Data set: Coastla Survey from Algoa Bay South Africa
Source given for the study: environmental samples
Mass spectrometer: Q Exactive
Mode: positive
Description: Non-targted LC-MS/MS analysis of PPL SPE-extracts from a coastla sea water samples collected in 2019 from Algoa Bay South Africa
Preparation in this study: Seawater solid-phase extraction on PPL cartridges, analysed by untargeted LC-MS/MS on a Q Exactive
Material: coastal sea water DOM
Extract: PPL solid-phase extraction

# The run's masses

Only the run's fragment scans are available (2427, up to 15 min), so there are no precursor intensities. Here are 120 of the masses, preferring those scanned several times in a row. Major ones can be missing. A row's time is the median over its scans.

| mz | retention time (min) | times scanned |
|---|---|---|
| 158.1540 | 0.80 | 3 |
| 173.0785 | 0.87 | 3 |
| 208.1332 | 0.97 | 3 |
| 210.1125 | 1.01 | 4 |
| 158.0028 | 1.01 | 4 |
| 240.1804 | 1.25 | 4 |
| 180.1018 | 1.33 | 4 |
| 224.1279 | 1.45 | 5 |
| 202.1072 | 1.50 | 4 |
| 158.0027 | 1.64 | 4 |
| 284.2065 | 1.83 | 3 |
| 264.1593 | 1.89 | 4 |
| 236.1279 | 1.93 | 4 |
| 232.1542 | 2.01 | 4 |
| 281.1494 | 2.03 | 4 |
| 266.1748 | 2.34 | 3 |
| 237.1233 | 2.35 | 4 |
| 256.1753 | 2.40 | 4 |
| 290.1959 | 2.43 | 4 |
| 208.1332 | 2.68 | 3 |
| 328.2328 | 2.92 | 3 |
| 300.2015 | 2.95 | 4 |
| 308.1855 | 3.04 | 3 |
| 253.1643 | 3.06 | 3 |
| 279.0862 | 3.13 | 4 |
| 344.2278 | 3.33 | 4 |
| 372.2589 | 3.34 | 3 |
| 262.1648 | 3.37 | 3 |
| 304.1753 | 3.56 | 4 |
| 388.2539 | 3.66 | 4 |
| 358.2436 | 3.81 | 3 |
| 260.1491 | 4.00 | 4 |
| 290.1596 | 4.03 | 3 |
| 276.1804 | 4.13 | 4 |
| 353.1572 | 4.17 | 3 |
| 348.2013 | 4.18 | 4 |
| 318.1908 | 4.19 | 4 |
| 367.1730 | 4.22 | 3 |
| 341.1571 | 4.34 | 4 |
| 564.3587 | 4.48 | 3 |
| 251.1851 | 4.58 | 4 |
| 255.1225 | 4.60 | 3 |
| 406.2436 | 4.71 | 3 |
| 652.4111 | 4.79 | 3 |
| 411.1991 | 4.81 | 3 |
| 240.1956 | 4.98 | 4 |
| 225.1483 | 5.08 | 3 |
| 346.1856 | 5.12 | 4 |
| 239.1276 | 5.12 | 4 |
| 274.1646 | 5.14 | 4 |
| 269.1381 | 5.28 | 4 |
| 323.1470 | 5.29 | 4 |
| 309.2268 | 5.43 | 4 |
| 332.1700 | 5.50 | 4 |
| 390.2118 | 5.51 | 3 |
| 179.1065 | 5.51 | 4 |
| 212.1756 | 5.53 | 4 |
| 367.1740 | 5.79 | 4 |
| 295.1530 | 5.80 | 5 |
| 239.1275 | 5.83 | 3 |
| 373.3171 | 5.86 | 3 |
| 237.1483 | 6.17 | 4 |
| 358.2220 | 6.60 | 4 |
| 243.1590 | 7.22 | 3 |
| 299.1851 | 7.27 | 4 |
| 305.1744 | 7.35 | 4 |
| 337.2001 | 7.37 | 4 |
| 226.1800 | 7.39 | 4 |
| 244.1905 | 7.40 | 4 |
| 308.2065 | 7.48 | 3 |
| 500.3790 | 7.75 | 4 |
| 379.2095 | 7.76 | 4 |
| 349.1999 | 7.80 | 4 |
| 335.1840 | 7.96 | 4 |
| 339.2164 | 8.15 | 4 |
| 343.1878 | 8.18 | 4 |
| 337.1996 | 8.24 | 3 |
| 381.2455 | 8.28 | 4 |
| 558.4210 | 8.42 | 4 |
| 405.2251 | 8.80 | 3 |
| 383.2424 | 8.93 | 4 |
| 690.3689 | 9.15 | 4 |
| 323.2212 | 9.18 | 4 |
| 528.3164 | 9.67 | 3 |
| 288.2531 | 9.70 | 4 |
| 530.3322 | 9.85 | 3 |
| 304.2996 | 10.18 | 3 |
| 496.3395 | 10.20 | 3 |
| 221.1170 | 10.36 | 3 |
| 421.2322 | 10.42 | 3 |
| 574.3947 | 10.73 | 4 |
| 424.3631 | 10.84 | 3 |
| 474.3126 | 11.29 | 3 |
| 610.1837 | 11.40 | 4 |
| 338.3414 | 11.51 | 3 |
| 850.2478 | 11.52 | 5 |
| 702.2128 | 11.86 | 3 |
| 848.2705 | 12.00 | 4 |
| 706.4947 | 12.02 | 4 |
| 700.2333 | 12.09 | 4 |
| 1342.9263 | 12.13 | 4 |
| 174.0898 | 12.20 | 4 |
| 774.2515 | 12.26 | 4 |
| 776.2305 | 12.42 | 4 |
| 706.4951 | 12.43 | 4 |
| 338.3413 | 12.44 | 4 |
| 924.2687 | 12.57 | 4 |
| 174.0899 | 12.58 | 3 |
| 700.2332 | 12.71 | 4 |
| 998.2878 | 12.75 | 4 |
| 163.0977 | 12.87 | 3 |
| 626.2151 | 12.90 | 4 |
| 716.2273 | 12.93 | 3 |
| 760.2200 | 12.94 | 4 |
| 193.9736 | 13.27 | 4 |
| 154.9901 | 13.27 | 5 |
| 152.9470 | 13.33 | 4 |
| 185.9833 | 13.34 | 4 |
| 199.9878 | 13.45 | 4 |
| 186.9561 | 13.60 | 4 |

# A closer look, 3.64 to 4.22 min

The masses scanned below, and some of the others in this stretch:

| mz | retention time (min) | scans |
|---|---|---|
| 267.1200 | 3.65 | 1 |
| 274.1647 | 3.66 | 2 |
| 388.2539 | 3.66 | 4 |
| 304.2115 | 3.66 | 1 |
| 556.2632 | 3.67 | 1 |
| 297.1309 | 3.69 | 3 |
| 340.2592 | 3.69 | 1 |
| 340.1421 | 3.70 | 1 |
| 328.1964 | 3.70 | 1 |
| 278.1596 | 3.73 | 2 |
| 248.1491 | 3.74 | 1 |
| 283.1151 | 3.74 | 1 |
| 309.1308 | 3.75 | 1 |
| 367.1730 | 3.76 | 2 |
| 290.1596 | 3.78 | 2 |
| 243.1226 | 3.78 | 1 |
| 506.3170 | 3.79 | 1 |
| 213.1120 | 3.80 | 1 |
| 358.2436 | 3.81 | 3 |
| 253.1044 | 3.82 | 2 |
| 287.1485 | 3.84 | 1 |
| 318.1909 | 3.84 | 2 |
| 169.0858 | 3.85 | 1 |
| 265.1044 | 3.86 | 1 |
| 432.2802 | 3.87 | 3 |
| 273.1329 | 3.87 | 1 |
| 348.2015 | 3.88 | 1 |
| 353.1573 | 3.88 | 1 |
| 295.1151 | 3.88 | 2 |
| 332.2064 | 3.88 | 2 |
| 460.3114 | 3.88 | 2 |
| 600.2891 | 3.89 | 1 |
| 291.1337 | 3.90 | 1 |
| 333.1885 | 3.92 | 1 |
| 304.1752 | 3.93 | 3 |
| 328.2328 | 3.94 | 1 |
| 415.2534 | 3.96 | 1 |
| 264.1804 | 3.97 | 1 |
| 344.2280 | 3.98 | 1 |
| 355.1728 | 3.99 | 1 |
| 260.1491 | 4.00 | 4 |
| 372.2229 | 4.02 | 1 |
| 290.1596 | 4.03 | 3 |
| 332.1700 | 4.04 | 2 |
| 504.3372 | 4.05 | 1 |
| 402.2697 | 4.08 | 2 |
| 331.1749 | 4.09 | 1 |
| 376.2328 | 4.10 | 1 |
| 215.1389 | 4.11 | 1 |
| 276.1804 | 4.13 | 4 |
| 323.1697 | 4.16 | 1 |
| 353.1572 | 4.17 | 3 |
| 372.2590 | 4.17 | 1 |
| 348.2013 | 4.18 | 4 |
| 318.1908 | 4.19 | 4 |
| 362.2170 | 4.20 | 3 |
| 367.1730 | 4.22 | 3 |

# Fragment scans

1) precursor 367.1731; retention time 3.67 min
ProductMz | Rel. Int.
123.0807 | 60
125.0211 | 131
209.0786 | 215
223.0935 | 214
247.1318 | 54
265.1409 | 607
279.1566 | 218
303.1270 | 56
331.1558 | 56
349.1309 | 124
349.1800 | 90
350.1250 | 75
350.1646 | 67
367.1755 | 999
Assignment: Unassigned.

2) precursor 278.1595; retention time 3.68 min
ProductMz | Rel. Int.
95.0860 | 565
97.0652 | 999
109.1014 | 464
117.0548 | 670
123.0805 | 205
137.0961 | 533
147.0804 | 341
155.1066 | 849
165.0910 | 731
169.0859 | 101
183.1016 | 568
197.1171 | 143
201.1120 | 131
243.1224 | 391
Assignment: Ion formula C12H24NO6+; adduct and structure open.
Peak assignments: 243.1224 C12H19O5+ (H2O + NH3 lost); 201.1120 C10H17O4+ (C2H7NO2 lost); 197.1171 C11H17O3+; 183.1016 C10H15O3+; 169.0859 C9H13O3+; 165.0910 C10H13O2+; 155.1066 C9H15O2+; 147.0804 C10H11O+; 137.0961 C9H13O+; 117.0548 C5H9O3+; 109.1014 C8H13+; 97.0652 C6H9O+; 95.0860 C7H11+

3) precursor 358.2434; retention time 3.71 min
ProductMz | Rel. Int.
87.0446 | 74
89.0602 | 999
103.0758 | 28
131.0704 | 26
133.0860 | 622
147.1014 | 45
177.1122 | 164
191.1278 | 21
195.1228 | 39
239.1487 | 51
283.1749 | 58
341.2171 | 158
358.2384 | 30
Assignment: Likely formula C15H32O8 ([M+NH4]+, ion C15H36NO8+). Class: Organooxygen compounds.
Peak assignments: 341.2171 C15H33O8+ (NH3 lost); 283.1749 C12H27O7+ (C3H9NO lost); 239.1487 C10H23O6+; 177.1122 C8H17O4+; 147.1014 C7H15O3+; 133.0860 C6H13O3+; 89.0602 C4H9O2+; 87.0446 C4H7O2+

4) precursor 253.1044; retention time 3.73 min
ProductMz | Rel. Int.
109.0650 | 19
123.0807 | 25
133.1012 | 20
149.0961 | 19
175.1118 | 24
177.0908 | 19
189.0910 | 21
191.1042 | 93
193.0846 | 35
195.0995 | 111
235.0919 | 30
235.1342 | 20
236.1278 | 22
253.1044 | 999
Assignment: Likely formula C11H18O5 ([M+Na]+, ion C11H18NaO5+).
Peak assignments: 253.1044 C11H18NaO5+ precursor; 195.0995 C9H16NaO3+ (C2H2O2 lost); 193.0846 C9H14NaO3+ (C2H4O2 lost); 191.1042 C10H16NaO2+ (CH2O3 lost); 177.0908 C11H13O2+; 149.0961 C10H13O+; 133.1012 C10H13+; 109.0650 C7H9O+

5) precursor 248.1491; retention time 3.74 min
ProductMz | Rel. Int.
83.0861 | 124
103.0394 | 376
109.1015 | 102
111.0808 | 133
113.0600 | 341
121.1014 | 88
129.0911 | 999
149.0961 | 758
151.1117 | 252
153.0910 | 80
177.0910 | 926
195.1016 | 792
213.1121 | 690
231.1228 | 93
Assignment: Elutes with scan 4, and the two masses fit one molecule, C11H18O5, as [M+Na]+ there and [M+NH4]+ here. The ion is then C11H22NO5+.
Peak assignments: 231.1228 C11H19O5+ (NH3 lost); 213.1121 C11H17O4+ (H2O + NH3 lost); 195.1016 C11H15O3+ (2 H2O + NH3 lost); 177.0910 C11H13O2+; 153.0910 C9H13O2+; 151.1117 C10H15O+; 149.0961 C10H13O+; 129.0911 C7H13O2+; 113.0600 C6H9O2+; 111.0808 C7H11O+; 109.1015 C8H13+; 103.0394 C4H7O3+; 83.0861 C6H11+

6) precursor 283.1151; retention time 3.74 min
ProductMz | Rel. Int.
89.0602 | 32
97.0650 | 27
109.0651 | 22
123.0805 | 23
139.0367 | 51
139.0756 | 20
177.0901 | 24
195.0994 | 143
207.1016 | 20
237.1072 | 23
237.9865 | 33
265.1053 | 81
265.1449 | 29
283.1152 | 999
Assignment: Tentative composition C12H20NaO6+.
Peak assignments: 283.1152 C12H20NaO6+ precursor; 265.1053 C12H18NaO5+ (H2O lost); 207.1016 C12H15O3+; 195.0994 C9H16NaO3+ (C3H4O3 lost); 139.0756 C8H11O2+; 139.0367 C5H8NaO3+; 109.0651 C7H9O+; 97.0650 C6H9O+; 89.0602 C4H9O2+

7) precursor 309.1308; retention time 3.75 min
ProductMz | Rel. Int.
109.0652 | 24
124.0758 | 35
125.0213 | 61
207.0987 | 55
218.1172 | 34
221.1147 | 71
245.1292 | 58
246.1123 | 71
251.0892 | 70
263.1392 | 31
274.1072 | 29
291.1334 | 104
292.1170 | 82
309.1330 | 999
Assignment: Fragments with one fitting formula: 124.0758 C7H10NO+, 109.0652 C7H9O+.

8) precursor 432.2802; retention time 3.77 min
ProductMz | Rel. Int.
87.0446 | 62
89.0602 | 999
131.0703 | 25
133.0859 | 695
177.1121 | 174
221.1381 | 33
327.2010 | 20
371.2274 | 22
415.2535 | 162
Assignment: Likely Nonaethylene glycol, OCCOCCOCCOCCOCCOCCOCCOCCOCCO (C18H38O10, [M+NH4]+). Class: Organooxygen compounds.
Ranked candidates for C18H38O10 [M+NH4]+: Nonaethylene glycol, OCCOCCOCCOCCOCCOCCOCCOCCOCCO, p=88%; something else, p=12%
Peak assignments: 415.2535 C18H39O10+ (NH3 lost); 177.1121 C8H17O4+; 133.0859 C6H13O3+; 89.0602 C4H9O2+; 87.0446 C4H7O2+

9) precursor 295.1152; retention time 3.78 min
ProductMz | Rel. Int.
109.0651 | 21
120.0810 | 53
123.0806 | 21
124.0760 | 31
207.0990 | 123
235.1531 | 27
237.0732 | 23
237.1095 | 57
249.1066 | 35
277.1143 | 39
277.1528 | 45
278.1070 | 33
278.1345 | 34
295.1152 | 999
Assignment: Fragments with one fitting formula: 124.0760 C7H10NO+, 120.0810 C8H10N+, 109.0651 C7H9O+. Possible markers: 120.0810 (phenylalanine immonium).

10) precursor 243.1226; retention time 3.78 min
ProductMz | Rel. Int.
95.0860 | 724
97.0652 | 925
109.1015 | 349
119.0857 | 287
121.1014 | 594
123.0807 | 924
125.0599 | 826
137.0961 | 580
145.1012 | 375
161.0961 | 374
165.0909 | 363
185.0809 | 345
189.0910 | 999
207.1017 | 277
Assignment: Formula only (level 4): ion C12H19O5+; adduct uncertain.
Peak assignments: 207.1017 C12H15O3+ (2 H2O lost); 189.0910 C12H13O2+ (3 H2O lost); 185.0809 C9H13O4+ (C3H6O lost); 165.0909 C10H13O2+ (C2H6O3 lost); 161.0961 C11H13O+; 145.1012 C11H13+; 137.0961 C9H13O+; 125.0599 C7H9O2+; 119.0857 C9H11+; 109.1015 C8H13+; 97.0652 C6H9O+; 95.0860 C7H11+

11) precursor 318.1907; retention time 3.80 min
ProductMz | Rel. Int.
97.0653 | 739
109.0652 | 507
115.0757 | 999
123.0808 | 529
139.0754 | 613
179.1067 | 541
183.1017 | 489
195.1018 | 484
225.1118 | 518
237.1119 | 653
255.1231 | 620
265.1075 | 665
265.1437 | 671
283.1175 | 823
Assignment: Tentative composition C15H28NO6+.
Peak assignments: 265.1437 C15H21O4+ (2 H2O + NH3 lost); 255.1231 C13H19O5+; 237.1119 C13H17O4+; 225.1118 C12H17O4+; 183.1017 C10H15O3+; 139.0754 C8H11O2+; 115.0757 C6H11O2+; 109.0652 C7H9O+; 97.0653 C6H9O+

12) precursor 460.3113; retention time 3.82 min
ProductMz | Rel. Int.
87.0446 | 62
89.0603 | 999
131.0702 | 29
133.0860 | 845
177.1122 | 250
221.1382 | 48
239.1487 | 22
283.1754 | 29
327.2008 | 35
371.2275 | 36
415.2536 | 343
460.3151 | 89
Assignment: [M+NH4]+ of C20H42O10; best candidate, uncertain: PEG-10EO, CCOCCOCCOCCOCCOCCOCCOCCOCCOCCO. Class: Organooxygen compounds.
Ranked candidates for C20H42O10 [M+NH4]+: PEG-10EO, CCOCCOCCOCCOCCOCCOCCOCCOCCOCCO, p=55%; something else, p=45%
Peak assignments: 460.3151 C20H46NO10+ precursor; 415.2536 C18H39O10+ (C2H7N lost); 221.1382 C10H21O5+; 177.1122 C8H17O4+; 133.0860 C6H13O3+; 89.0603 C4H9O2+; 87.0446 C4H7O2+

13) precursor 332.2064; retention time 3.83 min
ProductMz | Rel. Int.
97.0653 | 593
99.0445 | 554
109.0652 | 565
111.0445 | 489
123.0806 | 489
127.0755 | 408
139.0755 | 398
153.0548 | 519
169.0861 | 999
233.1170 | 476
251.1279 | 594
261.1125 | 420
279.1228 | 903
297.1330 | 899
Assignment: Tentative composition C16H30NO6+. This spectrum alone may not be enough to confirm it.
Peak assignments: 251.1279 C14H19O4+; 233.1170 C14H17O3+; 169.0861 C9H13O3+; 153.0548 C8H9O3+; 139.0755 C8H11O2+; 127.0755 C7H11O2+; 111.0445 C6H7O2+; 109.0652 C7H9O+; 99.0445 C5H7O2+; 97.0653 C6H9O+

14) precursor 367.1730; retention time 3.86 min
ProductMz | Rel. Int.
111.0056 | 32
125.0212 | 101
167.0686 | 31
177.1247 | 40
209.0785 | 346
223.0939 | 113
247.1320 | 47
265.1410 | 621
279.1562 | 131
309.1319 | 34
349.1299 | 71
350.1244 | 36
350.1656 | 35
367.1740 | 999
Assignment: Tentative composition C17H28NaO7+. This spectrum alone may not be enough to confirm it.
Peak assignments: 367.1740 C17H28NaO7+ precursor; 309.1319 C14H22NaO6+ (C3H6O lost); 265.1410 C13H22NaO4+; 247.1320 C13H20NaO3+; 223.0939 C10H16NaO4+; 209.0785 C9H14NaO4+; 177.1247 C10H18NaO+; 167.0686 C7H12NaO3+; 125.0212 C4H6NaO3+; 111.0056 C3H4NaO3+

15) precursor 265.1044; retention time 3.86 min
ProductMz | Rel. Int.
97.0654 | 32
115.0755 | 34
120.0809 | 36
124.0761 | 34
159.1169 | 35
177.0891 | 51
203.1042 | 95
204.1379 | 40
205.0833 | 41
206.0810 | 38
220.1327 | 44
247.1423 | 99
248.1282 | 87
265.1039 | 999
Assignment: Neutral losses: C2H4O2 to 205.0833. Fragments with one fitting formula: 120.0809 C8H10N+, 115.0755 C6H11O2+, 97.0654 C6H9O+. Possible markers: 120.0809 (phenylalanine immonium).

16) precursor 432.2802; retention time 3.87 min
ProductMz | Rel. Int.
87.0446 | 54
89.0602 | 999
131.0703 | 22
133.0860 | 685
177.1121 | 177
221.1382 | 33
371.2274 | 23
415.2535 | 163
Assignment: Likely Nonaethylene glycol, OCCOCCOCCOCCOCCOCCOCCOCCOCCO (C18H38O10, [M+NH4]+). Class: Organooxygen compounds.
Ranked candidates for C18H38O10 [M+NH4]+: Nonaethylene glycol, OCCOCCOCCOCCOCCOCCOCCOCCOCCO, p=88%; something else, p=12%
Peak assignments: 415.2535 C18H39O10+ (NH3 lost); 177.1121 C8H17O4+; 133.0860 C6H13O3+; 89.0602 C4H9O2+; 87.0446 C4H7O2+

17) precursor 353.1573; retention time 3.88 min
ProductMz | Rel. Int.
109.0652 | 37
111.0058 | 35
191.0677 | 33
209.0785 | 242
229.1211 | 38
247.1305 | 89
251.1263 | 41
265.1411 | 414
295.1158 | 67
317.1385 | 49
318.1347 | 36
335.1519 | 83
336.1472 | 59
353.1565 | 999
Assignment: Likely formula C16H26O7 ([M+Na]+, ion C16H26NaO7+).
Peak assignments: 353.1565 C16H26NaO7+ precursor; 295.1158 C13H20NaO6+ (C3H6O lost); 265.1411 C13H22NaO4+ (C3H4O3 lost); 251.1263 C12H20NaO4+; 247.1305 C13H20NaO3+; 229.1211 C13H18NaO2+; 209.0785 C9H14NaO4+; 191.0677 C9H12NaO3+; 111.0058 C3H4NaO3+; 109.0652 C7H9O+

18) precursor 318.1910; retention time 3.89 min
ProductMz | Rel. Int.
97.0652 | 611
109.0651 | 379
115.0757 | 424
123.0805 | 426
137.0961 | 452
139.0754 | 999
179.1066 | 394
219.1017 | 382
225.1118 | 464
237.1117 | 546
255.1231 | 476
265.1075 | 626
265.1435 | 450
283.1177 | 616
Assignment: Tentative composition C15H28NO6+.
Peak assignments: 265.1435 C15H21O4+ (2 H2O + NH3 lost); 255.1231 C13H19O5+; 237.1117 C13H17O4+; 225.1118 C12H17O4+; 219.1017 C13H15O3+; 139.0754 C8H11O2+; 137.0961 C9H13O+; 115.0757 C6H11O2+; 109.0651 C7H9O+; 97.0652 C6H9O+

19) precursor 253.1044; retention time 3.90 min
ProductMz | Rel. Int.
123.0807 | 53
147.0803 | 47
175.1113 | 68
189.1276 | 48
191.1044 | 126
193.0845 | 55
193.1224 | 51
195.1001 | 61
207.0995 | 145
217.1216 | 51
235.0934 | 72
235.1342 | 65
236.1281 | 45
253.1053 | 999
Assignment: Tentative composition C11H18NaO5+.
Peak assignments: 253.1053 C11H18NaO5+ precursor; 207.0995 C10H16NaO3+ (CH2O2 lost); 195.1001 C9H16NaO3+ (C2H2O2 lost); 193.0845 C9H14NaO3+ (C2H4O2 lost); 191.1044 C10H16NaO2+ (CH2O3 lost); 147.0803 C10H11O+

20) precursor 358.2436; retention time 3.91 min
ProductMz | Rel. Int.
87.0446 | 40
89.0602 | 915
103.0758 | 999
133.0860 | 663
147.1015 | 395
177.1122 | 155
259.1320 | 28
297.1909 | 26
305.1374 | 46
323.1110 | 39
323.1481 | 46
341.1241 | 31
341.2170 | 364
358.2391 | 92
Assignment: Likely COCCOCCOCCOCCOCCOCCOCCO (C15H32O8, [M+NH4]+). Class: Organooxygen compounds.
Ranked candidates for C15H32O8 [M+NH4]+: COCCOCCOCCOCCOCCOCCOCCO, p=75%; something else, p=25%
Peak assignments: 341.2170 C15H33O8+ (NH3 lost); 177.1122 C8H17O4+; 147.1015 C7H15O3+; 133.0860 C6H13O3+; 103.0758 C5H11O2+; 89.0602 C4H9O2+; 87.0446 C4H7O2+

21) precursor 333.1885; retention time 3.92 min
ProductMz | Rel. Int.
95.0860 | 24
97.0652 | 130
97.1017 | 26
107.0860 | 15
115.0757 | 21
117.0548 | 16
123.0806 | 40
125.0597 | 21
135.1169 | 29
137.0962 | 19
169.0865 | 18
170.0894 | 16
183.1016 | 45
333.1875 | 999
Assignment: Fragments with one fitting formula: 137.0962 C9H13O+, 135.1169 C10H15+, 125.0597 C7H9O2+, 117.0548 C5H9O3+, 115.0757 C6H11O2+, 107.0860 C8H11+, 97.1017 C7H13+, 97.0652 C6H9O+, 95.0860 C7H11+.

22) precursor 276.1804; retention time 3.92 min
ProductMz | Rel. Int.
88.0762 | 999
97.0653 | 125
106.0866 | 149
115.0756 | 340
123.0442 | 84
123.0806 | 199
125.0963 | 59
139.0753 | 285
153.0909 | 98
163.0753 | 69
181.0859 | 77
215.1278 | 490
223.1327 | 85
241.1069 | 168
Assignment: Tentative composition C13H26NO5+. This scan alone may not settle the call.
Peak assignments: 223.1327 C13H19O3+ (2 H2O + NH3 lost); 215.1278 C11H19O4+ (C2H7NO lost); 181.0859 C10H13O3+; 163.0753 C10H11O2+; 139.0753 C8H11O2+; 125.0963 C8H13O+; 123.0442 C7H7O2+; 115.0756 C6H11O2+; 106.0866 C4H12NO2+; 97.0653 C6H9O+; 88.0762 C4H10NO+

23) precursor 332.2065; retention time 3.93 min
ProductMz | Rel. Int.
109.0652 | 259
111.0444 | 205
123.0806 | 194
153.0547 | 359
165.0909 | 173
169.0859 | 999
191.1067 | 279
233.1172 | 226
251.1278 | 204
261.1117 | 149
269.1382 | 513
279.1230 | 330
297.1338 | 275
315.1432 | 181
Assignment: Fragments with one fitting formula: 111.0444 C6H7O2+, 109.0652 C7H9O+.

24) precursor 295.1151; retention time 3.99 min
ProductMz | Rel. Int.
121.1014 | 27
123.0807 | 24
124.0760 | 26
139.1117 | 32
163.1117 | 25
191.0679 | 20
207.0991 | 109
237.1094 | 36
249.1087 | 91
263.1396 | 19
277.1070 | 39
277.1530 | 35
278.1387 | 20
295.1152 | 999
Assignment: Tentative composition C13H20NaO6+.
Peak assignments: 295.1152 C13H20NaO6+ precursor; 237.1094 C11H18NaO4+ (C2H2O2 lost); 207.0991 C10H16NaO3+ (C3H4O3 lost); 191.0679 C9H12NaO3+; 163.1117 C11H15O+; 139.1117 C9H15O+

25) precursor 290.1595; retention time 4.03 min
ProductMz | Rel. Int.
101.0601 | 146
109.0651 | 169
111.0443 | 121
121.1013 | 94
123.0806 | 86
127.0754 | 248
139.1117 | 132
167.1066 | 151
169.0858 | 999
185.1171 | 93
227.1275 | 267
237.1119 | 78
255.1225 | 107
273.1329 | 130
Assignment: Ion formula C13H24NO6+; adduct and structure open.
Peak assignments: 273.1329 C13H21O6+ (NH3 lost); 255.1225 C13H19O5+ (H2O + NH3 lost); 237.1119 C13H17O4+ (2 H2O + NH3 lost); 227.1275 C12H19O4+ (CH5NO2 lost); 185.1171 C10H17O3+; 169.0858 C9H13O3+; 167.1066 C10H15O2+; 139.1117 C9H15O+; 127.0754 C7H11O2+; 111.0443 C6H7O2+; 109.0651 C7H9O+; 101.0601 C5H9O2+

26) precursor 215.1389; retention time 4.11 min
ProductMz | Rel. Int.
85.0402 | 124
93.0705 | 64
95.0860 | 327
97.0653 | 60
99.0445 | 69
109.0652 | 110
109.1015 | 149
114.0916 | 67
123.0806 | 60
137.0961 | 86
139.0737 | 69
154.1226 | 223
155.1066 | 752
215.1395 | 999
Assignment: Tentative composition C10H19N2O3+.
Peak assignments: 215.1395 C10H19N2O3+ precursor; 155.1066 C9H15O2+ (CH4N2O lost); 154.1226 C9H16NO+ (CH3NO2 lost); 137.0961 C9H13O+ (CH6N2O2 lost); 114.0916 C6H12NO+; 109.1015 C8H13+; 109.0652 C7H9O+; 99.0445 C5H7O2+; 97.0653 C6H9O+; 95.0860 C7H11+; 93.0705 C7H9+; 85.0402 C3H5N2O+

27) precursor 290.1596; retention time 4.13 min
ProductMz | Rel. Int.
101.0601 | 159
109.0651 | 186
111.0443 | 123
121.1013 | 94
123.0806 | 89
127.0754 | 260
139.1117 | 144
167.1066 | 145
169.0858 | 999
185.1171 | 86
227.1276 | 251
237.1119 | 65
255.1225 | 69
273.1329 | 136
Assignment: Ion formula C13H24NO6+; adduct and structure open.
Peak assignments: 273.1329 C13H21O6+ (NH3 lost); 255.1225 C13H19O5+ (H2O + NH3 lost); 237.1119 C13H17O4+ (2 H2O + NH3 lost); 227.1276 C12H19O4+ (CH5NO2 lost); 185.1171 C10H17O3+; 169.0858 C9H13O3+; 167.1066 C10H15O2+; 139.1117 C9H15O+; 127.0754 C7H11O2+; 111.0443 C6H7O2+; 109.0651 C7H9O+; 101.0601 C5H9O2+

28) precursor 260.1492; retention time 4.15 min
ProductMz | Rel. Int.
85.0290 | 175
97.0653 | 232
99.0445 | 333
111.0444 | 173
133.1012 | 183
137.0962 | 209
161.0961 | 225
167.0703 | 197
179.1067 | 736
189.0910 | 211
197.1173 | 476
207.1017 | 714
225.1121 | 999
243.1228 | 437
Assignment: Ion formula C12H22NO5+; adduct and structure open.
Peak assignments: 243.1228 C12H19O5+ (NH3 lost); 225.1121 C12H17O4+ (H2O + NH3 lost); 207.1017 C12H15O3+ (2 H2O + NH3 lost); 197.1173 C11H17O3+ (CH5NO2 lost); 189.0910 C12H13O2+; 179.1067 C11H15O2+; 167.0703 C9H11O3+; 161.0961 C11H13O+; 137.0962 C9H13O+; 133.1012 C10H13+; 111.0444 C6H7O2+; 99.0445 C5H7O2+; 97.0653 C6H9O+; 85.0290 C4H5O2+

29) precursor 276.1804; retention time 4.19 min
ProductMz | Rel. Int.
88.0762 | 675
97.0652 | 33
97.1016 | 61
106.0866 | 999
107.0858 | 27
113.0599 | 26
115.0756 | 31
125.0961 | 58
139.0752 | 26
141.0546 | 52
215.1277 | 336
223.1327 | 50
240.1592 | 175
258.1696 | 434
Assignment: Likely formula C13H25NO5 ([M+H]+, ion C13H26NO5+).
Ranked candidates for C13H25NO5 [M+H]+: O=C(O)CCCCCCCC(=O)OCCNCCO (in silico), p=19%; O=C(O)CCCCCCCC(=O)N(CCO)CCO (in silico), p=5%; something else, p=76%
Peak assignments: 258.1696 C13H24NO4+ (H2O lost); 240.1592 C13H22NO3+ (2 H2O lost); 223.1327 C13H19O3+ (2 H2O + NH3 lost); 215.1277 C11H19O4+ (C2H7NO lost); 141.0546 C7H9O3+; 125.0961 C8H13O+; 106.0866 C4H12NO2+; 97.1016 C7H13+; 88.0762 C4H10NO+

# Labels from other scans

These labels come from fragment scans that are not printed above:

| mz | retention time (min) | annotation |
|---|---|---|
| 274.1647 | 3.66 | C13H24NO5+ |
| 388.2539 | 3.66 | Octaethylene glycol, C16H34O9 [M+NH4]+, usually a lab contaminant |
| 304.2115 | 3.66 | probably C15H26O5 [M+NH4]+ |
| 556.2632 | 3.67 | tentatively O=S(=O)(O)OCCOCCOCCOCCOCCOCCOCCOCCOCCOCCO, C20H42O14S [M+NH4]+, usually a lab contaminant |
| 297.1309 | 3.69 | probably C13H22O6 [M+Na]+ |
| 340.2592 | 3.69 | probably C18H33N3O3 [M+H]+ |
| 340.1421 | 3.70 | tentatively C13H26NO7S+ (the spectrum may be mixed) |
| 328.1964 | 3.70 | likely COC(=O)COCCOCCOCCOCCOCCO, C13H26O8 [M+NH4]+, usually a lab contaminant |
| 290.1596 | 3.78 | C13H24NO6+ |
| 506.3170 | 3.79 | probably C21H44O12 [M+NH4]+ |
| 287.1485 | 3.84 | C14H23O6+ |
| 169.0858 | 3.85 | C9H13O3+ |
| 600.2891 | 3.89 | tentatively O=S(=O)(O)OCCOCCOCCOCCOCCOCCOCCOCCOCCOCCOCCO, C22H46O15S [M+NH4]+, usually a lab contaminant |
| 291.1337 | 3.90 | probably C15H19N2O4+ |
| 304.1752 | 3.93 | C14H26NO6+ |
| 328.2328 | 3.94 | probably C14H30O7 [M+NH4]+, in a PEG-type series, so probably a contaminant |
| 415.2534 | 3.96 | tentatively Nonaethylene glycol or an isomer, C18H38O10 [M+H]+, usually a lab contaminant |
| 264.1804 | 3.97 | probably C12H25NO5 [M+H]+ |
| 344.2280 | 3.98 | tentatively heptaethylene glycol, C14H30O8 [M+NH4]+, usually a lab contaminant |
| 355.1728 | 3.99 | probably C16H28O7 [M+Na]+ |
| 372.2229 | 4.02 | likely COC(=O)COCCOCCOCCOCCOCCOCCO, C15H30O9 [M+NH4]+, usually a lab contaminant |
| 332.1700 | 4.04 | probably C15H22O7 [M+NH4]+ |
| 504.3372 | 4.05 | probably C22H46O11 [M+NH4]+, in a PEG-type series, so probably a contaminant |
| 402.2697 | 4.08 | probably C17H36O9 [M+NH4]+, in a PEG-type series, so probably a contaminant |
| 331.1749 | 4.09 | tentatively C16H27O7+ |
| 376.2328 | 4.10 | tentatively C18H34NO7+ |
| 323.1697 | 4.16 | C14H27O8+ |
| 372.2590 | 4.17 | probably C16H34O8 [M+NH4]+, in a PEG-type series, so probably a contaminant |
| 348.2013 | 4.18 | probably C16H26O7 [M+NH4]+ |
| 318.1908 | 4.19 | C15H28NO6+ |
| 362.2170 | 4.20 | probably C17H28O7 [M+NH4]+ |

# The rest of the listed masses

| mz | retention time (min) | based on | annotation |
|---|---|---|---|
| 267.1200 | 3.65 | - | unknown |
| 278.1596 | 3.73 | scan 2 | C12H24NO6+ |
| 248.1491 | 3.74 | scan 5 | probably C11H18O5 [M+NH4]+ |
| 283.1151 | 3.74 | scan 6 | tentatively C12H20NaO6+ |
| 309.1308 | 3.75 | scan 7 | unknown |
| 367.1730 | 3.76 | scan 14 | tentatively C17H28NaO7+ |
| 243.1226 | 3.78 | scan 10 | C12H19O5+ |
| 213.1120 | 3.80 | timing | probably [M+H-H2O]+ of the molecule that gives 248.1491 (C11H18O5) |
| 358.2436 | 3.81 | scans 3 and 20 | likely COCCOCCOCCOCCOCCOCCOCCO, C15H32O8 [M+NH4]+, usually a lab contaminant |
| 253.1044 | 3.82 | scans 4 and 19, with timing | probably [M+Na]+ of the molecule that gives 248.1491 (C11H18O5) |
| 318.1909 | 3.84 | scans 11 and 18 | tentatively C15H28NO6+ |
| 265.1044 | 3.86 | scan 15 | unknown |
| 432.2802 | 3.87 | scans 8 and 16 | likely Nonaethylene glycol, C18H38O10 [M+NH4]+, usually a lab contaminant |
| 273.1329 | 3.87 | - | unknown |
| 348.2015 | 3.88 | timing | probably [M+NH4]+ of the molecule that gives 353.1573 (C16H26O7) |
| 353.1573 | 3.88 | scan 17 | probably C16H26O7 [M+Na]+ |
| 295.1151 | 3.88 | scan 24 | tentatively C13H20NaO6+ |
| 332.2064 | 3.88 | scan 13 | tentatively C16H30NO6+ |
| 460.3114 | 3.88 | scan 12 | tentatively PEG-10EO, C20H42O10 [M+NH4]+, usually a lab contaminant |
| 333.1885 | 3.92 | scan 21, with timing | probably [M+Na]+ of the molecule that gives 328.2328 (C14H30O7), in a PEG-type series, so probably a contaminant |
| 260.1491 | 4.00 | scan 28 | C12H22NO5+ |
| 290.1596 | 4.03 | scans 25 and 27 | C13H24NO6+ |
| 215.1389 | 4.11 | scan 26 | tentatively C10H19N2O3+ |
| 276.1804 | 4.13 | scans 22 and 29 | probably C13H25NO5 [M+H]+ |
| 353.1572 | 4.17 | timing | probably [M+Na]+ of the molecule that gives 348.2013 (C16H26O7) |
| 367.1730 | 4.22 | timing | probably [M+Na]+ of the molecule that gives 362.2170 (C17H28O7) |

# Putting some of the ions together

- At 3.74 min, 3 masses probably come from one molecule, C11H18O5: 248.1491 [M+NH4]+, 253.1044 [M+Na]+ and 213.1120 [M+H-H2O]+.
- At 3.88 min, 2 masses probably come from one molecule, C16H26O7: 353.1573 [M+Na]+ and 348.2015 [M+NH4]+.
- At 3.94 min, 2 masses probably come from one molecule, C14H30O7, in a PEG-type series, so probably a contaminant: 328.2328 [M+NH4]+ and 333.1885 [M+Na]+.
- At 4.18 min, 2 masses probably come from one molecule, C16H26O7: 348.2013 [M+NH4]+ and 353.1572 [M+Na]+.
- At 4.20 min, 2 masses probably come from one molecule, C17H28O7: 362.2170 [M+NH4]+ and 367.1730 [M+Na]+.